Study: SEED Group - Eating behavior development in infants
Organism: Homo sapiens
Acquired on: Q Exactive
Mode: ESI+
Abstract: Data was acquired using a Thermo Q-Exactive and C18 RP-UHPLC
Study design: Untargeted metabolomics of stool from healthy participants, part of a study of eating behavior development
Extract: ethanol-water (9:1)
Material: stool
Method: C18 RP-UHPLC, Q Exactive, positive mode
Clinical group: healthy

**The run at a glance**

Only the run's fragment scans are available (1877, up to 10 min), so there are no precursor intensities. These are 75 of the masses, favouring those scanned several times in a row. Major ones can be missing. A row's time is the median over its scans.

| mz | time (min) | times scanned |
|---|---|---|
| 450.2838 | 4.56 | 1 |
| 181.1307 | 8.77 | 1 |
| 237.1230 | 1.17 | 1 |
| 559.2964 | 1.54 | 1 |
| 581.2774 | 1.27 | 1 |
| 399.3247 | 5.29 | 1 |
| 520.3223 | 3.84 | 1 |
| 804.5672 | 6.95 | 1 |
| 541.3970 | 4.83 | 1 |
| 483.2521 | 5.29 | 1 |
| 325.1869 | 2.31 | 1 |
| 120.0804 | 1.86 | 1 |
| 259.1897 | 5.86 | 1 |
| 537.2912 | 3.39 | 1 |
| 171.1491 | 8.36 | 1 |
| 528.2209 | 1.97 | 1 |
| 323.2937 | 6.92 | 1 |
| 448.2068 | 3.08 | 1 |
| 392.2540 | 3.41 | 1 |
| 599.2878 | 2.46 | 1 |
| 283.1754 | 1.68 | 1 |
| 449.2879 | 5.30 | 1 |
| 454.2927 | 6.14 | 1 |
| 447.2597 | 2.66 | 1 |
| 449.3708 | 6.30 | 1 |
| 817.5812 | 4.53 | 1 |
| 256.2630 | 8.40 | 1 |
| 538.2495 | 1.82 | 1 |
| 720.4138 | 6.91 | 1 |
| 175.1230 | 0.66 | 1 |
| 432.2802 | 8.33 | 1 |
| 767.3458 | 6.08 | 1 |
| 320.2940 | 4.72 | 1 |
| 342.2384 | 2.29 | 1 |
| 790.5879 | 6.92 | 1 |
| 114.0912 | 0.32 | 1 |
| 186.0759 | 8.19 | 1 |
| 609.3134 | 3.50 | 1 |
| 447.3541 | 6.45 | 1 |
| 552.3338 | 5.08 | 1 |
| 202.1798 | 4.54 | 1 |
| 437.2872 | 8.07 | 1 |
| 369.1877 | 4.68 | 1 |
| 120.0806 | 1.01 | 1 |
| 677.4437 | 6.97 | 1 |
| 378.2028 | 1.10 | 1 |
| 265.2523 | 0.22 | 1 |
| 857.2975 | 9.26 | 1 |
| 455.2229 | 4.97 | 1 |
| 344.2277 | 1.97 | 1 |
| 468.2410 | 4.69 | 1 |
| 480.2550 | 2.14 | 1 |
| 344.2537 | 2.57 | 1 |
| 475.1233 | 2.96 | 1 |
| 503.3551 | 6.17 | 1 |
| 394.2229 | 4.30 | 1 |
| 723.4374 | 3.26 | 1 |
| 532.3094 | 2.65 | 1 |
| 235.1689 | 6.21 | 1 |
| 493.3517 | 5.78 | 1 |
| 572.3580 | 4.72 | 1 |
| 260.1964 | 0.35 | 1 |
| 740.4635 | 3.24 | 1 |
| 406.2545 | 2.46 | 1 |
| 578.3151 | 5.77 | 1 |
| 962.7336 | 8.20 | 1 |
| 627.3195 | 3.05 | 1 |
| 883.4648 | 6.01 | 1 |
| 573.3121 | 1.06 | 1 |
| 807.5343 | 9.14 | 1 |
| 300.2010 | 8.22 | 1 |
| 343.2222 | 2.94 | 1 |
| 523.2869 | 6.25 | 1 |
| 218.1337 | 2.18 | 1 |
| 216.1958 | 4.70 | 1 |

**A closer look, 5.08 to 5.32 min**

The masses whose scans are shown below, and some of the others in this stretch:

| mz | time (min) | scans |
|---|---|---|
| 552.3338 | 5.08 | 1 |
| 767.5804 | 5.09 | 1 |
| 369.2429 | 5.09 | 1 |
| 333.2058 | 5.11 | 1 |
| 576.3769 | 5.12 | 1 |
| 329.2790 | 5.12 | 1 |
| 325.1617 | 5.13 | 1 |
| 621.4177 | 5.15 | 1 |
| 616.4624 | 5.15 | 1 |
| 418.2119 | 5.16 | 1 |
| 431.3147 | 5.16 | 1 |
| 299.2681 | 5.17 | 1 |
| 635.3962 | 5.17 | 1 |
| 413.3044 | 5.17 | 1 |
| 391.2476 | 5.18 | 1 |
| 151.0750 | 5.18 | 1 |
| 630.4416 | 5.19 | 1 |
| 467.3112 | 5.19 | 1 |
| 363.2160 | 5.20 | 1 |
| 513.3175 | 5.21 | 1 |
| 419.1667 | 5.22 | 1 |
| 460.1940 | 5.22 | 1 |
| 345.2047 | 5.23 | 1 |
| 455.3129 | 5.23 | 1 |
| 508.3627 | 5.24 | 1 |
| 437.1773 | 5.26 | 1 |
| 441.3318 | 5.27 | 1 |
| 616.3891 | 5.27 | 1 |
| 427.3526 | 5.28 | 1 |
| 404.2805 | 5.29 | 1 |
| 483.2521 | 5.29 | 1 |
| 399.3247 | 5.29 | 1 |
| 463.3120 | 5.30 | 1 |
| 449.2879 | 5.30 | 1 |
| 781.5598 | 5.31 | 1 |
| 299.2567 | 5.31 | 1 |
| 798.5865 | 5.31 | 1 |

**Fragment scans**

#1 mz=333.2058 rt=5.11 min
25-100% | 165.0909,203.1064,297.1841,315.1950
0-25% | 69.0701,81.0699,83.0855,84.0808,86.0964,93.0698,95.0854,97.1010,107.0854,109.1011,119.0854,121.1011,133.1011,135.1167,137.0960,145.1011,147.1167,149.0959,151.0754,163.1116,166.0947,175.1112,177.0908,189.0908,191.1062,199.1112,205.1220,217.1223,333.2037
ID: Ion formula C20H29O4+; adduct and structure open.
Annotated peaks: 69.0701 = C5H9+ | 81.0699 = C6H9+ | 83.0855 = C6H11+ | 93.0698 = C7H9+ | 95.0854 = C7H11+ | 97.1010 = C7H13+ | 107.0854 = C8H11+ | 109.1011 = C8H13+ | 119.0854 = C9H11+ | 121.1011 = C9H13+ | 133.1011 = C10H13+ | 135.1167 = C10H15+ | 137.0960 = C9H13O+ | 145.1011 = C11H13+ | 147.1167 = C11H15+ | 149.0959 = C10H13O+ | 151.0754 = C9H11O2+ | 163.1116 = C11H15O+ | 165.0909 = C10H13O2+ | 175.1112 = C12H15O+ | 177.0908 = C11H13O2+ | 189.0908 = C12H13O2+ | 191.1062 = C12H15O2+ | 199.1112 = C14H15O+ | 203.1064 = C13H15O2+ | 205.1220 = C13H17O2+ | 217.1223 = C14H17O2+ | 297.1841 = C20H25O2+ loss of 2 H2O | 315.1950 = C20H27O3+ loss of H2O | 333.2037 = precursor

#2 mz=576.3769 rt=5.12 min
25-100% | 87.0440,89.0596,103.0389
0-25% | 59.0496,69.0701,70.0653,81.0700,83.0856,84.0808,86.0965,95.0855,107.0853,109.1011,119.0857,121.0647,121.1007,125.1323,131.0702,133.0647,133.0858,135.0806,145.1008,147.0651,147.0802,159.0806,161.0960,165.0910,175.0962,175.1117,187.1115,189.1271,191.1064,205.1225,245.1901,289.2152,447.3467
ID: Ion C29H54NO10+, likely [M+NH4]+ of C29H50O10; structure open.
Annotated peaks: 59.0496 = C3H7O+ | 69.0701 = C5H9+ | 81.0700 = C6H9+ | 83.0856 = C6H11+ | 87.0440 = C4H7O2+ | 89.0596 = C4H9O2+ | 95.0855 = C7H11+ | 103.0389 = C4H7O3+ | 107.0853 = C8H11+ | 109.1011 = C8H13+ | 119.0857 = C9H11+ | 121.0647 = C8H9O+ | 121.1007 = C9H13+ | 125.1323 = C9H17+ | 131.0702 = C6H11O3+ | 133.0647 = C9H9O+ | 133.0858 = C6H13O3+ | 135.0806 = C9H11O+ | 145.1008 = C11H13+ | 147.0651 = C6H11O4+ | 147.0802 = C10H11O+ | 159.0806 = C11H11O+ | 161.0960 = C11H13O+ | 165.0910 = C10H13O2+ | 175.0962 = C8H15O4+ | 175.1117 = C12H15O+ | 187.1115 = C13H15O+ | 189.1271 = C13H17O+ | 191.1064 = C12H15O2+ | 205.1225 = C13H17O2+ | 245.1901 = C17H25O+ | 289.2152 = C19H29O2+ | 447.3467 = C28H47O4+

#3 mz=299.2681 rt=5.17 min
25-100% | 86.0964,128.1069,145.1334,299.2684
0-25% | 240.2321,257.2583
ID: Ion C17H35N2O2+, likely [M+H]+ of C17H34N2O2; structure open.
Annotated peaks: 86.0964 = C5H12N+ | 128.1069 = C7H14NO+ | 145.1334 = C7H17N2O+ | 240.2321 = C15H30NO+ loss of C2H5NO | 257.2583 = C15H33N2O+ loss of C2H2O | 299.2684 = precursor
Structure candidates for C17H34N2O2 [M+H]+, most likely first: CCCCCCCCCC(=O)NCCCCCNC(C)=O (in silico), p=0.22 | something else, p=0.78

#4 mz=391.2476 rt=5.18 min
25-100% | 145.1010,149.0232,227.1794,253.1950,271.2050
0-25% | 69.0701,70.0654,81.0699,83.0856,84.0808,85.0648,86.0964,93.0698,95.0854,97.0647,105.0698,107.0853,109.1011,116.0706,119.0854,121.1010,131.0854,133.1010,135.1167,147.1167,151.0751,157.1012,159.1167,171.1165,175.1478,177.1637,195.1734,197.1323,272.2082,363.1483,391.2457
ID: Small ions: 171.1165 C13H15+, 159.1167 C12H15+, 157.1012 C12H13+, 147.1167 C11H15+, 145.1010 C11H13+, 135.1167 C10H15+, 133.1010 C10H13+, 131.0854 C10H11+, 121.1010 C9H13+, 119.0854 C9H11+, 116.0706 C5H10NO2+, 109.1011 C8H13+, 107.0853 C8H11+, 105.0698 C8H9+, 97.0647 C6H9O+, 95.0854 C7H11+, 93.0698 C7H9+, 86.0964 C5H12N+, 85.0648 C5H9O+, 84.0808 C5H10N+, 83.0856 C6H11+, 81.0699 C6H9+, 70.0654 C4H8N+. No confident formula. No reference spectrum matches.

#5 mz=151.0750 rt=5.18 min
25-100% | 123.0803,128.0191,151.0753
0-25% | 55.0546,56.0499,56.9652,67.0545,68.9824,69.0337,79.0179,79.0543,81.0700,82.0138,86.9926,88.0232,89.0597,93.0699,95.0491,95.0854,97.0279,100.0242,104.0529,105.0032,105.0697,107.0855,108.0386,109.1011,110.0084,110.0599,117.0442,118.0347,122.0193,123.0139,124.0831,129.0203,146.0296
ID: Ion formula C9H11O2+; adduct and structure open.

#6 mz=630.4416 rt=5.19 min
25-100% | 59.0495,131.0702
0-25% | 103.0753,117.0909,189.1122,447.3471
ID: Ion C30H64NO12+, likely [M+NH4]+ of C30H60O12; structure open.
Annotated peaks: 59.0495 = C3H7O+ | 103.0753 = C5H11O2+ | 117.0909 = C6H13O2+ | 131.0702 = C6H11O3+ | 189.1122 = C9H17O4+
Structure candidates for C30H60O12 [M+NH4]+, most likely first: CC(O)COC(C)COC(C)COC(C)COC(C)COC(C)COC(C)COC(C)COC(C)COC(C)C(=O)O (in silico), p=0.11 | CC(O)COC(C)COC(C)COC(C)COC(C)COC(C)COC(C)COC(C)COC(C)COCCC(=O)O, p=0.04 | something else, p=0.85

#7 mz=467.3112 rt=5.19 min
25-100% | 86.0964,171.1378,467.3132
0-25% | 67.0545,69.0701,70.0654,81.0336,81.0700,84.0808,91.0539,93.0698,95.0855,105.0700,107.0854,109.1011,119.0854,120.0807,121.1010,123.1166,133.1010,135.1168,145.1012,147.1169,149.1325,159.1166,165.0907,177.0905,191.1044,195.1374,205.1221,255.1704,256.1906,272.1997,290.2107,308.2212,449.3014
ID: Losses from the precursor: H2O to 449.3014. Candidate ion formulas, none certain: C25H43N2O6+ 0.76. Top candidate: [M+H]+ of C25H42N2O6. Under C25H43N2O6+: peaks explained: 449.3014 C25H41N2O5+, 308.2212 C18H30NO3+, 290.2107 C18H28NO2+, 272.1997 C18H26NO+, 256.1906 C14H26NO3+, 255.1704 C13H23N2O3+, 205.1221 C13H17O2+, 195.1374 C12H19O2+, 177.0905 C11H13O2+, 171.1378 C10H19O2+, 165.0907 C10H13O2+, 159.1166 C12H15+, 149.1325 C11H17+, 147.1169 C11H15+, 145.1012 C11H13+, 135.1168 C10H15+, 133.1010 C10H13+, 123.1166 C9H15+, 121.1010 C9H13+, 120.0807 C8H10N+, 119.0854 C9H11+, 109.1011 C8H13+, 107.0854 C8H11+, 105.0700 C8H9+, 95.0855 C7H11+, 93.0698 C7H9+, 91.0539 C7H7+, 86.0964 C5H12N+, 84.0808 C5H10N+, 81.0700 C6H9+, 81.0336 C5H5O+, 70.0654 C4H8N+, 69.0701 C5H9+, 67.0545 C5H7+. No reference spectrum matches.

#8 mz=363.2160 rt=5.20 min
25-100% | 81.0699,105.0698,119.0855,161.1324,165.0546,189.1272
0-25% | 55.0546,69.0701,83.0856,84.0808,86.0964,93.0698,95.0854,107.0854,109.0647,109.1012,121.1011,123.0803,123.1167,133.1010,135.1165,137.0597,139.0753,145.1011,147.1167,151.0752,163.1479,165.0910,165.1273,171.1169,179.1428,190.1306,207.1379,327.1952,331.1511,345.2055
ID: Ion C21H31O5+, likely [M+H]+ of C21H30O5; structure open.
Annotated peaks: 55.0546 = C4H7+ | 69.0701 = C5H9+ | 81.0699 = C6H9+ | 83.0856 = C6H11+ | 93.0698 = C7H9+ | 95.0854 = C7H11+ | 105.0698 = C8H9+ | 107.0854 = C8H11+ | 109.0647 = C7H9O+ | 109.1012 = C8H13+ | 119.0855 = C9H11+ | 121.1011 = C9H13+ | 123.0803 = C8H11O+ | 123.1167 = C9H15+ | 133.1010 = C10H13+ | 135.1165 = C10H15+ | 137.0597 = C8H9O2+ | 139.0753 = C8H11O2+ | 145.1011 = C11H13+ | 147.1167 = C11H15+ | 151.0752 = C9H11O2+ | 161.1324 = C12H17+ | 163.1479 = C12H19+ | 165.0546 = C9H9O3+ | 165.0910 = C10H13O2+ | 165.1273 = C11H17O+ | 171.1169 = C13H15+ | 179.1428 = C12H19O+ | 189.1272 = C13H17O+ | 207.1379 = C13H19O2+ | 327.1952 = C21H27O3+ loss of 2 H2O | 345.2055 = C21H29O4+ loss of H2O

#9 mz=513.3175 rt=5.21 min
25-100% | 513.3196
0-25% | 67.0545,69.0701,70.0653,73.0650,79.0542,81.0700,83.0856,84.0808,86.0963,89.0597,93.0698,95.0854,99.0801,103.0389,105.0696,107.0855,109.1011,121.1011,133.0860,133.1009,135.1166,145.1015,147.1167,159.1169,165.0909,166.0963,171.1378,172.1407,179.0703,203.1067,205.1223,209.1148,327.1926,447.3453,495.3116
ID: Small ions: 159.1169 C12H15+, 147.1167 C11H15+, 145.1015 C11H13+, 135.1166 C10H15+, 133.1009 C10H13+, 133.0860 C6H13O3+, 121.1011 C9H13+, 109.1011 C8H13+, 107.0855 C8H11+, 105.0696 C8H9+, 103.0389 C4H7O3+, 95.0854 C7H11+, 93.0698 C7H9+, 89.0597 C4H9O2+, 86.0963 C5H12N+, 84.0808 C5H10N+, 83.0856 C6H11+, 81.0700 C6H9+, 79.0542 C6H7+, 73.0650 C4H9O+, 70.0653 C4H8N+, 69.0701 C5H9+, 67.0545 C5H7+. Commonly read as 89.0597 (polyethylene glycol unit), 86.0963 (leucine or isoleucine immonium), 84.0808 (lysine or pipecolate immonium), though other structures fit. Candidate ion formulas, none certain: C26H45N2O8+ 0.12. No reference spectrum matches.

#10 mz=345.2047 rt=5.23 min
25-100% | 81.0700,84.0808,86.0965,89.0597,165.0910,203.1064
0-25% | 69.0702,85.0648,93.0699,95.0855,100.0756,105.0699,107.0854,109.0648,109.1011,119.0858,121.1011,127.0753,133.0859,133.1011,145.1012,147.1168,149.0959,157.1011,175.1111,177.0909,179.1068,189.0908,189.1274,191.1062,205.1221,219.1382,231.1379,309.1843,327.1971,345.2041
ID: Comes out with scan 8, and together they fit one molecule, C21H30O5, as [M+H]+ there and [M+H-H2O]+ here. From this scan alone: Losses from the precursor: 2 H2O to 309.1843. Small ions: 157.1011 C12H13+, 149.0959 C10H13O+, 147.1168 C11H15+, 145.1012 C11H13+, 133.1011 C10H13+, 133.0859 C6H13O3+, 127.0753 C7H11O2+, 121.1011 C9H13+, 119.0858 C9H11+, 109.1011 C8H13+, 109.0648 C7H9O+, 107.0854 C8H11+, 105.0699 C8H9+, 100.0756 C5H10NO+, 95.0855 C7H11+, 93.0699 C7H9+, 89.0597 C4H9O2+, 86.0965 C5H12N+, 85.0648 C5H9O+, 84.0808 C5H10N+, 81.0700 C6H9+, 69.0702 C5H9+. Commonly read as 133.0859 (polyethylene glycol unit), 89.0597 (polyethylene glycol unit), 86.0965 (leucine or isoleucine immonium), though other structures fit. Candidate ion formulas, none certain: C15H30N4O3P+ 0.09. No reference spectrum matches.

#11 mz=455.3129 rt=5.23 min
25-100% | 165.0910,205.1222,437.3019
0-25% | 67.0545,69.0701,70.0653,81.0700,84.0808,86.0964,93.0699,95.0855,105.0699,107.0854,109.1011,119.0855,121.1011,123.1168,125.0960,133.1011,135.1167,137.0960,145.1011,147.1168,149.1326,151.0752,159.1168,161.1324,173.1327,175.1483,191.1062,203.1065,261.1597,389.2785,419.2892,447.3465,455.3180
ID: Losses from the precursor: H2O to 437.3019. Small ions: 173.1327 C13H17+, 161.1324 C12H17+, 159.1168 C12H15+, 149.1326 C11H17+, 147.1168 C11H15+, 145.1011 C11H13+, 137.0960 C9H13O+, 135.1167 C10H15+, 133.1011 C10H13+, 125.0960 C8H13O+, 123.1168 C9H15+, 121.1011 C9H13+, 119.0855 C9H11+, 109.1011 C8H13+, 107.0854 C8H11+, 105.0699 C8H9+, 95.0855 C7H11+, 93.0699 C7H9+, 86.0964 C5H12N+, 84.0808 C5H10N+, 81.0700 C6H9+, 70.0653 C4H8N+, 69.0701 C5H9+, 67.0545 C5H7+. Candidate ion formulas, none certain: C24H43N2O6+ 0.26. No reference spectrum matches.

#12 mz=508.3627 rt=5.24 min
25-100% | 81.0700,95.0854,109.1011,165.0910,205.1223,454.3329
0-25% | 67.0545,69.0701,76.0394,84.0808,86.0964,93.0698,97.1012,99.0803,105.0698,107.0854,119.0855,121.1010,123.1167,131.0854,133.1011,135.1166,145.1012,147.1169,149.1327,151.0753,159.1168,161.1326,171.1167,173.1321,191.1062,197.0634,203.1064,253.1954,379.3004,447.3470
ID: Ion formula C29H50NO6+; adduct and structure open.
Annotated peaks: 67.0545 = C5H7+ | 69.0701 = C5H9+ | 76.0394 = C2H6NO2+ | 81.0700 = C6H9+ | 84.0808 = C5H10N+ | 86.0964 = C5H12N+ | 93.0698 = C7H9+ | 95.0854 = C7H11+ | 97.1012 = C7H13+ | 99.0803 = C6H11O+ | 105.0698 = C8H9+ | 107.0854 = C8H11+ | 109.1011 = C8H13+ | 119.0855 = C9H11+ | 121.1010 = C9H13+ | 123.1167 = C9H15+ | 131.0854 = C10H11+ | 133.1011 = C10H13+ | 135.1166 = C10H15+ | 145.1012 = C11H13+ | 147.1169 = C11H15+ | 149.1327 = C11H17+ | 151.0753 = C9H11O2+ | 159.1168 = C12H15+ | 161.1326 = C12H17+ | 165.0910 = C10H13O2+ | 171.1167 = C13H15+ | 173.1321 = C13H17+ | 191.1062 = C12H15O2+ | 203.1064 = C13H15O2+ | 205.1223 = C13H17O2+ | 253.1954 = C19H25+ | 379.3004 = C27H39O+ | 447.3470 = C28H47O4+ loss of CH3NO2 | 454.3329 = C29H44NO3+ loss of 3 H2O

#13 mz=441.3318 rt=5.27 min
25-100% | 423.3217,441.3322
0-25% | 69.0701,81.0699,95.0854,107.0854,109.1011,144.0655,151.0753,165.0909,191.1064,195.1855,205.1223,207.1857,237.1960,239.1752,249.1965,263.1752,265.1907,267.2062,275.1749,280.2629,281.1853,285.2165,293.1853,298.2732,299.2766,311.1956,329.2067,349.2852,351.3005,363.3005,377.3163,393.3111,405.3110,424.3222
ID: Formula only (level 4): C24H44N2O5, [M+H]+.
Annotated peaks: 69.0701 = C5H9+ | 81.0699 = C6H9+ | 95.0854 = C7H11+ | 107.0854 = C8H11+ | 109.1011 = C8H13+ | 144.0655 = C6H10NO3+ | 151.0753 = C9H11O2+ | 165.0909 = C10H13O2+ | 191.1064 = C12H15O2+ | 195.1855 = C12H23N2+ | 205.1223 = C13H17O2+ | 207.1857 = C13H23N2+ | 237.1960 = C14H25N2O+ | 239.1752 = C13H23N2O2+ | 249.1965 = C15H25N2O+ | 265.1907 = C15H25N2O2+ | 267.2062 = C15H27N2O2+ | 280.2629 = C18H34NO+ | 281.1853 = C15H25N2O3+ | 285.2165 = C15H29N2O3+ | 298.2732 = C18H36NO2+ | 311.1956 = C16H27N2O4+ | 329.2067 = C16H29N2O5+ | 349.2852 = C21H37N2O2+ loss of C3H8O3 | 351.3005 = C21H39N2O2+ loss of C3H6O3 | 363.3005 = C22H39N2O2+ loss of C2H6O3 | 377.3163 = C23H41N2O2+ loss of CH2O2 + H2O | 393.3111 = C23H41N2O3+ loss of CH4O2 | 405.3110 = C24H41N2O3+ loss of 2 H2O | 423.3217 = C24H43N2O4+ loss of H2O | 441.3322 = precursor

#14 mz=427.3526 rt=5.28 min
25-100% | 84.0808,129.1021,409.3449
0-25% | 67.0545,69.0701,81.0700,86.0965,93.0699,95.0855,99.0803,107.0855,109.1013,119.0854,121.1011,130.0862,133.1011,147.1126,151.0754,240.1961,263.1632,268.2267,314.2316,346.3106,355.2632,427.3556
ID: Ion C24H47N2O4+, likely [M+H]+ of C24H46N2O4; structure open.
Annotated peaks: 67.0545 = C5H7+ | 69.0701 = C5H9+ | 81.0700 = C6H9+ | 84.0808 = C5H10N+ | 86.0965 = C5H12N+ | 93.0699 = C7H9+ | 95.0855 = C7H11+ | 99.0803 = C6H11O+ | 107.0855 = C8H11+ | 109.1013 = C8H13+ | 119.0854 = C9H11+ | 121.1011 = C9H13+ | 129.1021 = C6H13N2O+ | 130.0862 = C6H12NO2+ | 133.1011 = C10H13+ | 147.1126 = C6H15N2O2+ | 151.0754 = C9H11O2+ | 240.1961 = C14H26NO2+ | 268.2267 = C16H30NO2+ | 314.2316 = C17H32NO4+ | 346.3106 = C23H40NO+ | 427.3556 = precursor

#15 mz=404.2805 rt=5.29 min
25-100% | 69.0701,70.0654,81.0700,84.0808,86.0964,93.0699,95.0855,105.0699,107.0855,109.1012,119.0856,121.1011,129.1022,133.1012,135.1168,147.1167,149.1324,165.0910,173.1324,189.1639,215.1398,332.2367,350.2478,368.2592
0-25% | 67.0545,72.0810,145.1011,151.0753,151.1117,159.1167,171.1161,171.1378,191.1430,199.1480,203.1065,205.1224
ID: Ion C24H38NO4+, likely [M+H]+ of C24H37NO4; structure open. A better scan would help confirm this.
Annotated peaks: 67.0545 = C5H7+ | 69.0701 = C5H9+ | 70.0654 = C4H8N+ | 72.0810 = C4H10N+ | 81.0700 = C6H9+ | 84.0808 = C5H10N+ | 86.0964 = C5H12N+ | 93.0699 = C7H9+ | 95.0855 = C7H11+ | 105.0699 = C8H9+ | 107.0855 = C8H11+ | 109.1012 = C8H13+ | 119.0856 = C9H11+ | 121.1011 = C9H13+ | 133.1012 = C10H13+ | 135.1168 = C10H15+ | 145.1011 = C11H13+ | 147.1167 = C11H15+ | 149.1324 = C11H17+ | 151.0753 = C9H11O2+ | 151.1117 = C10H15O+ | 159.1167 = C12H15+ | 165.0910 = C10H13O2+ | 171.1161 = C13H15+ | 171.1378 = C10H19O2+ | 173.1324 = C13H17+ | 189.1639 = C14H21+ | 191.1430 = C13H19O+ | 199.1480 = C15H19+ | 203.1065 = C13H15O2+ | 205.1224 = C13H17O2+ | 332.2367 = C24H30N+ | 350.2478 = C24H32NO+ loss of 3 H2O | 368.2592 = C24H34NO2+ loss of 2 H2O
Structure candidates, most likely first: Bufalin, CC12CCC(O)CC1CCC1C2CCC2(C)C(c3ccc(=O)oc3)CCC12O as [M+NH4]+, p=0.14 | CC(CCC(=O)O)C1CCC2C3CCC4CC(=O)CCC4(C)C3CC(=O)NC12C as [M+H]+, p=0.04 | something else, p=0.82

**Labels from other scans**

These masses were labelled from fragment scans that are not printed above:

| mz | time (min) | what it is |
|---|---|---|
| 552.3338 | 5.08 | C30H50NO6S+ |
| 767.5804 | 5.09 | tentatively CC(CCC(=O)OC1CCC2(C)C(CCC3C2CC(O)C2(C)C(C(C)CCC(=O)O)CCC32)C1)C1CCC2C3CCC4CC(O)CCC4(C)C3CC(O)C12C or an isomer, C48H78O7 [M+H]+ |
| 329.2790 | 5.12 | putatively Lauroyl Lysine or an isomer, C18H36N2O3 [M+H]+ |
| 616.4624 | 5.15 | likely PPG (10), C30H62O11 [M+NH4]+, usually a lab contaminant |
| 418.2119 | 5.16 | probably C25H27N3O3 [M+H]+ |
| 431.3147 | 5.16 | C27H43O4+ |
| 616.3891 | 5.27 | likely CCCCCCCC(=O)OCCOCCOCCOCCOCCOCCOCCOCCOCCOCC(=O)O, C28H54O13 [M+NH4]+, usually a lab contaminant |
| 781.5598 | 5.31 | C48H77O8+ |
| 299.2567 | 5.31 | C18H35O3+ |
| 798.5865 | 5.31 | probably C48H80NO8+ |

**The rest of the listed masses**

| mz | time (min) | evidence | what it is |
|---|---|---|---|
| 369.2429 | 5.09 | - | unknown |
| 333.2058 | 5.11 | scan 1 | C20H29O4+ |
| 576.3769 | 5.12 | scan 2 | probably C29H50O10 [M+NH4]+ |
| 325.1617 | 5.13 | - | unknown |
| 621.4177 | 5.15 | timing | probably [M+Na]+ of the molecule that gives 616.4624 (likely PPG (10)), usually a lab contaminant |
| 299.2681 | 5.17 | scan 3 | probably C17H34N2O2 [M+H]+ |
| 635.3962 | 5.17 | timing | probably [M+Na]+ of the molecule that gives 630.4416 (C30H60O12) |
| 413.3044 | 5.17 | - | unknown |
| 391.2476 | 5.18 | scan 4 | unknown |
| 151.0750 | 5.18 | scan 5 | probably C9H11O2+ |
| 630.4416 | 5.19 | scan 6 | probably C30H60O12 [M+NH4]+ |
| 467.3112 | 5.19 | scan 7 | unknown |
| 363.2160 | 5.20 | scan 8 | probably C21H30O5 [M+H]+ |
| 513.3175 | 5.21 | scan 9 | unknown |
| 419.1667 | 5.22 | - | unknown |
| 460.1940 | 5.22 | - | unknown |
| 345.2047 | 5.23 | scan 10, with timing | probably [M+H-H2O]+ of the molecule that gives 363.2160 (C21H30O5) |
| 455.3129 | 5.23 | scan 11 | unknown |
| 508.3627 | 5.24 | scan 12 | C29H50NO6+ |
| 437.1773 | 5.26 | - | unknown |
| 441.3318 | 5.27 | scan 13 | probably C24H44N2O5 [M+H]+ |
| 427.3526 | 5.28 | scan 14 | probably C24H46N2O4 [M+H]+ |
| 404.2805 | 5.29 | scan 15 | probably C24H37NO4 [M+H]+ |
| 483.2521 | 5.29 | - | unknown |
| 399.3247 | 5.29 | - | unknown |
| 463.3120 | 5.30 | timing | probably [M+Na]+ of the molecule that gives 441.3318 (C24H44N2O5) |
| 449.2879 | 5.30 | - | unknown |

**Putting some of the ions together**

- At 5.15 min, 2 masses probably come from one molecule, likely PPG (10) (C30H62O11), usually a lab contaminant: 616.4624 [M+NH4]+ and 621.4177 [M+Na]+.
- At 5.19 min, 2 masses probably come from one molecule, C30H60O12: 630.4416 [M+NH4]+ and 635.3962 [M+Na]+.
- At 5.20 min, 2 masses probably come from one molecule, C21H30O5: 363.2160 [M+H]+ and 345.2047 [M+H-H2O]+.
- At 5.27 min, 2 masses probably come from one molecule, C24H44N2O5: 441.3318 [M+H]+ and 463.3120 [M+Na]+.